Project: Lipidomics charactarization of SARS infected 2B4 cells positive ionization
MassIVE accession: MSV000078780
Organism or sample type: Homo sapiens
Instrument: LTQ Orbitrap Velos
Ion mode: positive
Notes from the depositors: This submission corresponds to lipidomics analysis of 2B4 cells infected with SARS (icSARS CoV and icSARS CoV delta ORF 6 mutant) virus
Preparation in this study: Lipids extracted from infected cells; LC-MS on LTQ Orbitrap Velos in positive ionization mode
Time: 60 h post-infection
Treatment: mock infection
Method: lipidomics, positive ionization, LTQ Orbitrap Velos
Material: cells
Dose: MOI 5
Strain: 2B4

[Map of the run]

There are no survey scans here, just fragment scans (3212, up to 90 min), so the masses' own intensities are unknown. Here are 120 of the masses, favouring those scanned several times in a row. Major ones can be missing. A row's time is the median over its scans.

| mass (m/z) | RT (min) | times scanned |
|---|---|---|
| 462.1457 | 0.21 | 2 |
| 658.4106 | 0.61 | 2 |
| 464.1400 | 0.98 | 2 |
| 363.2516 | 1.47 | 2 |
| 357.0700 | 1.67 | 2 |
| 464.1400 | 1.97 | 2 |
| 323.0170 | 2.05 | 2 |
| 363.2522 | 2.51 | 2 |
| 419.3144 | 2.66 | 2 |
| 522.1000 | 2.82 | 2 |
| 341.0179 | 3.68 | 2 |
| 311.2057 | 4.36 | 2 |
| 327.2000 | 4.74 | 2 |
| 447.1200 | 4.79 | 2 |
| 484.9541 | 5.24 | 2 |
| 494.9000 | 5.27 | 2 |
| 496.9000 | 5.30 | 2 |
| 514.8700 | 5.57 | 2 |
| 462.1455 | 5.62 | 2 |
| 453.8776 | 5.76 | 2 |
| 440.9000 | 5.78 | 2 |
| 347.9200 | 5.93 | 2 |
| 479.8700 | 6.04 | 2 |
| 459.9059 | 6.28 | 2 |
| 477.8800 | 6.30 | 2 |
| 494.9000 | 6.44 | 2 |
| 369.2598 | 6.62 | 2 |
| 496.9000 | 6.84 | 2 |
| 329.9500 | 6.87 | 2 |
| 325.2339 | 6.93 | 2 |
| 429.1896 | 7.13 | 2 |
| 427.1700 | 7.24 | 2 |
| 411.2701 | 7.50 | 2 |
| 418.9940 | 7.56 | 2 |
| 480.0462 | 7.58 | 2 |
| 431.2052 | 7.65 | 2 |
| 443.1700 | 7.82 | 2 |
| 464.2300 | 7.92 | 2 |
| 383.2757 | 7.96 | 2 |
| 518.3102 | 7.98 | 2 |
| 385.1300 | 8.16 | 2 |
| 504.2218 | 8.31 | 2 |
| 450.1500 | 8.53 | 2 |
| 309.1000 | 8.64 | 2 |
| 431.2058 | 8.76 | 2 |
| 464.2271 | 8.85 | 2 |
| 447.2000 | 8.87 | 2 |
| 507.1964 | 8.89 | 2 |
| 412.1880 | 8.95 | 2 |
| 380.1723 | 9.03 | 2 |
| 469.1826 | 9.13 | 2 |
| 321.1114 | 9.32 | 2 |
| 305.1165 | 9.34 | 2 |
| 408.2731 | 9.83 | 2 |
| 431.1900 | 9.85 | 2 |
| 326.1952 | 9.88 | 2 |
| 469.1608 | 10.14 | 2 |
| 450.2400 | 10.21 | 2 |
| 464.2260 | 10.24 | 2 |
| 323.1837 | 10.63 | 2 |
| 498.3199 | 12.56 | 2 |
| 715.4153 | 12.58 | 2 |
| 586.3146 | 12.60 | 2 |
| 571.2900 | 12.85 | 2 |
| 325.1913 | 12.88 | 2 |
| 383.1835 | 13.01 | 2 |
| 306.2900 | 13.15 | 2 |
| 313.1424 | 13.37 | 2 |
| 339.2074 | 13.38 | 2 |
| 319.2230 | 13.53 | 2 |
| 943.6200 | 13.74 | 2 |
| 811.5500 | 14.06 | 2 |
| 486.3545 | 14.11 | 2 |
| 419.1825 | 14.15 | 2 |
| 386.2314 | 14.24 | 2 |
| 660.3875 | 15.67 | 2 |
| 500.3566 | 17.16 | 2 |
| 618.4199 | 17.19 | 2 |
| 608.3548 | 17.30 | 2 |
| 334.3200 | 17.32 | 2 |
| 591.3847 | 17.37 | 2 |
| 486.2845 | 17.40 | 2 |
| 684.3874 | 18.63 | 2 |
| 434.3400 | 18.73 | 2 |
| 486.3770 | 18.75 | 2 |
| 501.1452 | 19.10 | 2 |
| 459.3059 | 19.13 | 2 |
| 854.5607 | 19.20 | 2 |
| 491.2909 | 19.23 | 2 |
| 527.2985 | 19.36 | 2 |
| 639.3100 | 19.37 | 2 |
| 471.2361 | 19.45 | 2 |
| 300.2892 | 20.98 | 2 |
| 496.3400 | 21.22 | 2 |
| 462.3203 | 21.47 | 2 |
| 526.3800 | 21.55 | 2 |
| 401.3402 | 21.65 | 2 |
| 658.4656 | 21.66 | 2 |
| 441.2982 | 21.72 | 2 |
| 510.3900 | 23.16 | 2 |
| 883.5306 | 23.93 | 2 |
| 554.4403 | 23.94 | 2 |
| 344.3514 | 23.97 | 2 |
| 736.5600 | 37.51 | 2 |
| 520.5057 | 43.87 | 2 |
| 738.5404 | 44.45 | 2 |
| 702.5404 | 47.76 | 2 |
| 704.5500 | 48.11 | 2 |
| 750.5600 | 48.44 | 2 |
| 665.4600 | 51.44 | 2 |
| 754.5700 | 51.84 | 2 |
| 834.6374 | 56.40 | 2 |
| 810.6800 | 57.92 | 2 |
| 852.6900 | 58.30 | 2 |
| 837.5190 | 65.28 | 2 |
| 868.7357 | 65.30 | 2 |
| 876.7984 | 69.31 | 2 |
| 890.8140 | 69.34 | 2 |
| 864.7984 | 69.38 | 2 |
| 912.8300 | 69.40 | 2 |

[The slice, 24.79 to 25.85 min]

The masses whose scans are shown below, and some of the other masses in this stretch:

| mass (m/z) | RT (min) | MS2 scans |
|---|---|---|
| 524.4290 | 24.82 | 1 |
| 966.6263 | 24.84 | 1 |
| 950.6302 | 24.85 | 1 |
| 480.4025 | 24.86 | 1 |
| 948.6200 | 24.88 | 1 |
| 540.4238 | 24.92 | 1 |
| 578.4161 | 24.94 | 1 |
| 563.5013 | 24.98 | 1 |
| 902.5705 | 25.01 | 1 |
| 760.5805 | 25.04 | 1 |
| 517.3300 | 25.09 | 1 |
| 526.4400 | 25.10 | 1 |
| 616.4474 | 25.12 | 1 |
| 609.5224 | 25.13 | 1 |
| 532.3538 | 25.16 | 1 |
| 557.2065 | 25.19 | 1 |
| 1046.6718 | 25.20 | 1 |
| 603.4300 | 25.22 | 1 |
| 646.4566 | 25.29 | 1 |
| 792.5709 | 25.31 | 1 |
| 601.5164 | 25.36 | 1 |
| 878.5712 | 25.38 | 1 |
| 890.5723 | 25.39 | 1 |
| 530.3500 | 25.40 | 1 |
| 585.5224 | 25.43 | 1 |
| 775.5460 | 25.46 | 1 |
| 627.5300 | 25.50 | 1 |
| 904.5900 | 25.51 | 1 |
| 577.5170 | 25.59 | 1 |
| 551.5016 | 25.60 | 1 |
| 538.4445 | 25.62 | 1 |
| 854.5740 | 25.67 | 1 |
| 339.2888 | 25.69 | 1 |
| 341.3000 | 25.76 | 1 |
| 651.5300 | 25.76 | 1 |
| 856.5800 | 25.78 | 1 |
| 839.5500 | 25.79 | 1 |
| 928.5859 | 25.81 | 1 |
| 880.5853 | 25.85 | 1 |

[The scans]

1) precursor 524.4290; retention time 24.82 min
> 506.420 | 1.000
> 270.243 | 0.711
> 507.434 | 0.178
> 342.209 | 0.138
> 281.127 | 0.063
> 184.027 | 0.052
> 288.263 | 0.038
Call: Best ion formula, uncertain: C31H58NO5+. A better scan would help confirm this.
Annotated peaks: 506.420 C31H56NO4+ loss of H2O; 270.243 C16H32NO2+

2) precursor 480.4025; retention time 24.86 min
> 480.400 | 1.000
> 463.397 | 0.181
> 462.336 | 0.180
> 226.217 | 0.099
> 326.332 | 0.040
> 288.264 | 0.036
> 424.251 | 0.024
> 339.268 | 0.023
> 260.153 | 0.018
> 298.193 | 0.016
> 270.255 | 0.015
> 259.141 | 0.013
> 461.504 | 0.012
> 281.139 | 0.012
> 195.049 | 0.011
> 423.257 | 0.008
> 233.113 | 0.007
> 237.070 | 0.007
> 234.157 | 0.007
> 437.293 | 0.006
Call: Best ion formula, uncertain: C29H54NO4+. A better scan would help confirm this.
Annotated peaks: 480.400 precursor; 226.217 C14H28NO+

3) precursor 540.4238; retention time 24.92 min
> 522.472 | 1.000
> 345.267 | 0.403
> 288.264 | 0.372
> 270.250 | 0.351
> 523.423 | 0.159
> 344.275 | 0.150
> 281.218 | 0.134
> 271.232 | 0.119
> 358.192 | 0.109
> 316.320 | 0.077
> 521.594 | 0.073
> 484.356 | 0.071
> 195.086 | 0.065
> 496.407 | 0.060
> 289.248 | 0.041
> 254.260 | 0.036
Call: Best ion formula, uncertain: C31H58NO6+. A better scan would help confirm this.

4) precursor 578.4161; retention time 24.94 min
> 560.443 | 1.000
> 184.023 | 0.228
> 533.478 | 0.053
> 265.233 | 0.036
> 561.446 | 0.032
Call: Ion formula C30H61NO7P+; adduct and structure open. A better scan would help confirm this. Some main peaks are unassigned, so the spectrum may be mixed.

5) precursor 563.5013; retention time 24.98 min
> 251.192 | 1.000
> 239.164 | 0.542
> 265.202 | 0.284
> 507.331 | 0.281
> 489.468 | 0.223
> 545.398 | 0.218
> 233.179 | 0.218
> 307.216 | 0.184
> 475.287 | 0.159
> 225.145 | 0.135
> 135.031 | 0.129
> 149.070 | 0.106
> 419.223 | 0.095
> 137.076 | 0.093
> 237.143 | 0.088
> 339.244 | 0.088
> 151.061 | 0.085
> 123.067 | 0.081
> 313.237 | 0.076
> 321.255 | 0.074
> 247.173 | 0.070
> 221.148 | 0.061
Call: Best ion formula, uncertain: C36H67O4+. A better scan would help confirm this.

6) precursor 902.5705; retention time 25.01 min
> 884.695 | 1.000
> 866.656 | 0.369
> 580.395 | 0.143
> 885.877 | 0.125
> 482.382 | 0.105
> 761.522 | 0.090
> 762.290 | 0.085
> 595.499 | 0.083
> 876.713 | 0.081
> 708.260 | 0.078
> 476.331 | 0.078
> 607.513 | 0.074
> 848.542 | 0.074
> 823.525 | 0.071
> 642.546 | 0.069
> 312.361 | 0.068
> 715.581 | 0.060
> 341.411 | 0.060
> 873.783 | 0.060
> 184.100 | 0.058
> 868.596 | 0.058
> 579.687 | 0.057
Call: Best ion formula, uncertain: C47H85NO13P+. Another ion of the same compound would help confirm this. Some main peaks are unassigned, so the spectrum may be mixed.

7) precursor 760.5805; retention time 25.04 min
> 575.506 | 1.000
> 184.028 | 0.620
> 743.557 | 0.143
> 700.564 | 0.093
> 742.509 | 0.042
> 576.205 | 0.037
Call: Best ion formula, uncertain: C42H83NO8P+. A better scan would help confirm this.
Annotated peaks: 743.557 C42H80O8P+ loss of NH3; 700.564 C40H79NO6P+ loss of C2H4O2; 575.506 C37H67O4+

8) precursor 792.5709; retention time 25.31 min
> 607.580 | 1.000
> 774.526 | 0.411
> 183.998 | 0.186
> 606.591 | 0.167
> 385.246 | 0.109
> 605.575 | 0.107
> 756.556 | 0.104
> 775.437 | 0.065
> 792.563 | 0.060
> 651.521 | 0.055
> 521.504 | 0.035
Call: Likely the lipid PS 36:0 (C42H82NO10P, [M+H]+). A better scan would help confirm this.
Annotated peaks: 756.556 C42H79NO8P+ loss of 2 H2O; 651.521 C39H71O7+; 183.998 C3H7NO6P+

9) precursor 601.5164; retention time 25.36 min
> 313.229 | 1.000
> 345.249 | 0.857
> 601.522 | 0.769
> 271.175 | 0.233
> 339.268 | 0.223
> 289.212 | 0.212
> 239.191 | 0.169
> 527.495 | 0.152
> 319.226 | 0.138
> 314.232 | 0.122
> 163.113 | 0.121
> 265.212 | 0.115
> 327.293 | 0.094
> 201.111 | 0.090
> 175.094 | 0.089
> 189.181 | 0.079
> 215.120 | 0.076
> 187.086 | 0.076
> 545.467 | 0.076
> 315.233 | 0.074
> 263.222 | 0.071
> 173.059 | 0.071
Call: Best ion formula, uncertain: C39H69O4+. A better scan would help confirm this. Some main peaks are unassigned, so the spectrum may be mixed.

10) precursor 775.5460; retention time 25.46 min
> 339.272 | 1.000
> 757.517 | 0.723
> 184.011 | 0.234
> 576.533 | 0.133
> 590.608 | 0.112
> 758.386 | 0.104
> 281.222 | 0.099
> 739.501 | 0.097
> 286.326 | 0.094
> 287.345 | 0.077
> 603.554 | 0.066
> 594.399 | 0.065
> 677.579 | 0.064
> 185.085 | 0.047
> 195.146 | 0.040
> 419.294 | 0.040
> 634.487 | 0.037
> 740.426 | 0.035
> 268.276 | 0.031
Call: Best ion formula, uncertain: C42H80O10P+. A better scan would help confirm this. Some main peaks are unassigned, so the spectrum may be mixed.

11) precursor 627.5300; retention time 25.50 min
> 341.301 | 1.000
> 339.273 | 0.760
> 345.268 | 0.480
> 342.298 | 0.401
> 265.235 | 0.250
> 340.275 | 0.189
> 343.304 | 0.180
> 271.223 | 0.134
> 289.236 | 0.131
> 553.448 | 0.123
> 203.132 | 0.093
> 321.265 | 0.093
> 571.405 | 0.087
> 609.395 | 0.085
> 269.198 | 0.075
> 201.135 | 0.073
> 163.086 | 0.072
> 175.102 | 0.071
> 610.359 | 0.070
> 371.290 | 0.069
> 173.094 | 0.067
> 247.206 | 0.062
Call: Ion formula C41H71O4+; adduct and structure open. A better scan would help confirm this. Some main peaks are unassigned, so the spectrum may be mixed.

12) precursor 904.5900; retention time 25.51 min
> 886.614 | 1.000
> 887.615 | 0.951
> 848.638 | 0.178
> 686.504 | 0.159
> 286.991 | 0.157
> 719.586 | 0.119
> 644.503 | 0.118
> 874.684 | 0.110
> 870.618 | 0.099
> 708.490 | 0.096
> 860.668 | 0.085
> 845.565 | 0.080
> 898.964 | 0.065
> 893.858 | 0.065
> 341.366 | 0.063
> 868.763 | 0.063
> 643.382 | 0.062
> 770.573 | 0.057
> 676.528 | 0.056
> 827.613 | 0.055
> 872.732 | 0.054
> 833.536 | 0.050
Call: Best ion formula, uncertain: C47H87NO13P+. A better scan would help confirm this. Some main peaks are unassigned, so the spectrum may be mixed.

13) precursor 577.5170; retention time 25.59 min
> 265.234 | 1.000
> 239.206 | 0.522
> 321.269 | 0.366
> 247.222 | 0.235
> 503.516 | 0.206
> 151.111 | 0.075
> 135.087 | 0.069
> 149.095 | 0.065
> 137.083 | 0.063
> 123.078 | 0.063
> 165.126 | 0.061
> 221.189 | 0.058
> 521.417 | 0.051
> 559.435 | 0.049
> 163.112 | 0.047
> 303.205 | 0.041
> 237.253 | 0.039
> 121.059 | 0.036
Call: Ion formula C37H69O4+; adduct and structure open. A better scan would help confirm this. Some main peaks are unassigned, so the spectrum may be mixed.

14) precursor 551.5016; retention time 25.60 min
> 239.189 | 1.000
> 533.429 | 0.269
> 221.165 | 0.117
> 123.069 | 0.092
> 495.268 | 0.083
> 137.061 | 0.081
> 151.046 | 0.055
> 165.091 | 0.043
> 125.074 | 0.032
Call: Best ion formula, uncertain: C35H67O4+. A better scan would help confirm this.

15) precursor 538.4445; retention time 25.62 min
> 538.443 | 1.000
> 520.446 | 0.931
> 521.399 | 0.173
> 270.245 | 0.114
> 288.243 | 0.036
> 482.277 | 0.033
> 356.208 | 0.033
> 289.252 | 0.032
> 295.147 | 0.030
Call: Best ion formula, uncertain: C32H60NO5+. A better scan would help confirm this.

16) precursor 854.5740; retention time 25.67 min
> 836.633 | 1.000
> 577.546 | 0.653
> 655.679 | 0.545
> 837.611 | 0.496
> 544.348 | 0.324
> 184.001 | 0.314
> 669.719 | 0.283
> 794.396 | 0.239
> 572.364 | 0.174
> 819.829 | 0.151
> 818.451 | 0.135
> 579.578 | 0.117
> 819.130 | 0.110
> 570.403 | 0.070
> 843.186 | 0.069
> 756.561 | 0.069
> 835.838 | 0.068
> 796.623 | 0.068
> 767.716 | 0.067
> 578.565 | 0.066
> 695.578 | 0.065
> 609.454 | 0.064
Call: Best ion formula, uncertain: C43H85NO13P+. A better scan would help confirm this. Some main peaks are unassigned, so the spectrum may be mixed.

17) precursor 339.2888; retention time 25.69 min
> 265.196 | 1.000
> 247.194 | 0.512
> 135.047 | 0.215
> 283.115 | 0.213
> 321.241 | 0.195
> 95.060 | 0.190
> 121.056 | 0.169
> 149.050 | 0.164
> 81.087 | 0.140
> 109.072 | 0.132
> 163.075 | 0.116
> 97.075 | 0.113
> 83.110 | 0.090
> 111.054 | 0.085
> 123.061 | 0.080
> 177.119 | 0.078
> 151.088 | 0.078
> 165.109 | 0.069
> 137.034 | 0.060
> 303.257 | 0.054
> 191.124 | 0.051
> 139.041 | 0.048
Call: Best ion formula, uncertain: C21H39O3+. A better scan would help confirm this. Some main peaks are unassigned, so the spectrum may be mixed.

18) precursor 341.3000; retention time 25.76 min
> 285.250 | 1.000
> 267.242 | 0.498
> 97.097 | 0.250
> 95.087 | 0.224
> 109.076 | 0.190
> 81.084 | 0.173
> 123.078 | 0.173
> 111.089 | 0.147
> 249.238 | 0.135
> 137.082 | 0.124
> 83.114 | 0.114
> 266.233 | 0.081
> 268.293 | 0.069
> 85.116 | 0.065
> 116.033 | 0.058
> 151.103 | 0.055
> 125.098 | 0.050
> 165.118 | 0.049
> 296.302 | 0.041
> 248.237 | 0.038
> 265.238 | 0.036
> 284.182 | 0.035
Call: Best ion formula, uncertain: C21H41O3+. A better scan would help confirm this. Some main peaks are unassigned, so the spectrum may be mixed.

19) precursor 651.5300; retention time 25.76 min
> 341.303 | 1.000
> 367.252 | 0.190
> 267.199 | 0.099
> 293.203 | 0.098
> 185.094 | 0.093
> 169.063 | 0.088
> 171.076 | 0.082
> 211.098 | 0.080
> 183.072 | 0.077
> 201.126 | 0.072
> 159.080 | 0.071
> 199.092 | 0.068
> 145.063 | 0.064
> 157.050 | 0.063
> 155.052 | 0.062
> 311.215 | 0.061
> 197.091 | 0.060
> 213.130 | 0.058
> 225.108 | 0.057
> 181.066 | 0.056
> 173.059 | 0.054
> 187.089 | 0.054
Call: Ion C43H71O4+, likely [M+H-H2O]+ of C43H72O5; structure open. Likely class: Glycerolipids. A better scan would help confirm this.
Annotated peaks: 341.303 C21H41O3+; 211.098 C11H15O4+; 201.126 C14H17O+; 185.094 C13H13O+; 181.066 C13H9O+; 173.059 C11H9O2+; 169.063 C12H9O+; 159.080 C11H11O+; 157.050 C7H9O4+; 145.063 C10H9O+

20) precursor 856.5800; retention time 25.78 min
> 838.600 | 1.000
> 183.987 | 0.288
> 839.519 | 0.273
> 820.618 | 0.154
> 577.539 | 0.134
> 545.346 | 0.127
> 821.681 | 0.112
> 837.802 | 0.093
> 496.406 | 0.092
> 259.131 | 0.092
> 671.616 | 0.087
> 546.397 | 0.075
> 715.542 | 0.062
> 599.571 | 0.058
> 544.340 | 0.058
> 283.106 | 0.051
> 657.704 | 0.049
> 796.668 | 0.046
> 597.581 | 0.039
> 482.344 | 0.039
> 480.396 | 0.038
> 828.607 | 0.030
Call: Best ion formula, uncertain: C43H85NO13P+. The selected precursor is its M+2 isotope peak.

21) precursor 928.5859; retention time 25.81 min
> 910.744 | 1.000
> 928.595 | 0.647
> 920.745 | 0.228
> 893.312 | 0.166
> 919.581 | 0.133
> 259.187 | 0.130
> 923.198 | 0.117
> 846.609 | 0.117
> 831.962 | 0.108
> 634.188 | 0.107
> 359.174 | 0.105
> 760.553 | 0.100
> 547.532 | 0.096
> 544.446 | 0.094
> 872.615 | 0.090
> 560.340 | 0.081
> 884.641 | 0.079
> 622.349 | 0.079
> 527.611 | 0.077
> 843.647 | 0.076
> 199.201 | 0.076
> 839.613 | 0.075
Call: Best ion formula, uncertain: C49H87NO13P+. A better scan would help confirm this. Some main peaks are unassigned, so the spectrum may be mixed.

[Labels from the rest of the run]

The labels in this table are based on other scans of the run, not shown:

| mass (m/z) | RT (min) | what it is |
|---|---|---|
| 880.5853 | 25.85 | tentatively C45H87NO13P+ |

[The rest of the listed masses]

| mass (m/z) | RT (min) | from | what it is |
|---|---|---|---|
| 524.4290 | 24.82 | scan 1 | tentatively C31H58NO5+ |
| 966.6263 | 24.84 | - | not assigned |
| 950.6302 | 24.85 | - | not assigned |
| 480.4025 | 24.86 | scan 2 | tentatively C29H54NO4+ |
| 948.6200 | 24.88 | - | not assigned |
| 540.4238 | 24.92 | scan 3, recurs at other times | tentatively C31H58NO6+ (perhaps background, or a peak's tail) |
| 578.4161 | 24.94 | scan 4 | probably C30H61NO7P+ (the spectrum may be mixed) |
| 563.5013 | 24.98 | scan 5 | tentatively C36H67O4+ |
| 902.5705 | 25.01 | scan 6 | tentatively C47H85NO13P+ (the spectrum may be mixed) |
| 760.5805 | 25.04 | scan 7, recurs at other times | tentatively C42H83NO8P+ (perhaps background, or a peak's tail) |
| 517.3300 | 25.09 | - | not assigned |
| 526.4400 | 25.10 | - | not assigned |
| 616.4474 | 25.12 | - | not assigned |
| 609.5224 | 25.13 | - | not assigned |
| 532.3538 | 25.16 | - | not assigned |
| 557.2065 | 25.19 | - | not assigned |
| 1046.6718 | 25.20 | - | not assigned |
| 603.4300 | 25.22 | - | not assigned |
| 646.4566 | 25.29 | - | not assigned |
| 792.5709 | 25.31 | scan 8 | likely PS 36:0, C42H82NO10P [M+H]+ |
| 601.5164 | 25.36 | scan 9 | tentatively C39H69O4+ (the spectrum may be mixed) |
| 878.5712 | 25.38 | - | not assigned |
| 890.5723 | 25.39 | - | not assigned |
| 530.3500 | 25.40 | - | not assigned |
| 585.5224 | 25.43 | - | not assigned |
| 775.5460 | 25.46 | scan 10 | tentatively C42H80O10P+ (the spectrum may be mixed) |
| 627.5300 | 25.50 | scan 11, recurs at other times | probably C41H71O4+ (the spectrum may be mixed) (perhaps background, or a peak's tail) |
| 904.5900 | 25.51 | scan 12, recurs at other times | tentatively C47H87NO13P+ (the spectrum may be mixed) (perhaps background, or a peak's tail) |
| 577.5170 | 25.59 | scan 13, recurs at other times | probably C37H69O4+ (the spectrum may be mixed) (perhaps background, or a peak's tail) |
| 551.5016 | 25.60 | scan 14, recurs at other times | tentatively C35H67O4+ (perhaps background, or a peak's tail) |
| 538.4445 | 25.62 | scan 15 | tentatively C32H60NO5+ |
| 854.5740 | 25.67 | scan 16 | tentatively C43H85NO13P+ (the spectrum may be mixed) |
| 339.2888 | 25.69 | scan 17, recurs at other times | tentatively C21H39O3+ (the spectrum may be mixed) (perhaps background, or a peak's tail) |
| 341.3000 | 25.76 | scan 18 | tentatively C21H41O3+ (the spectrum may be mixed) |
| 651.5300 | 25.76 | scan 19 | probably C43H72O5 [M+H-H2O]+ |
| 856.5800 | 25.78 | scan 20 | perhaps an isotope peak of C43H85NO13P+ |
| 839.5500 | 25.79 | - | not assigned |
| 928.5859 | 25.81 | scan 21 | tentatively C49H87NO13P+ (the spectrum may be mixed) |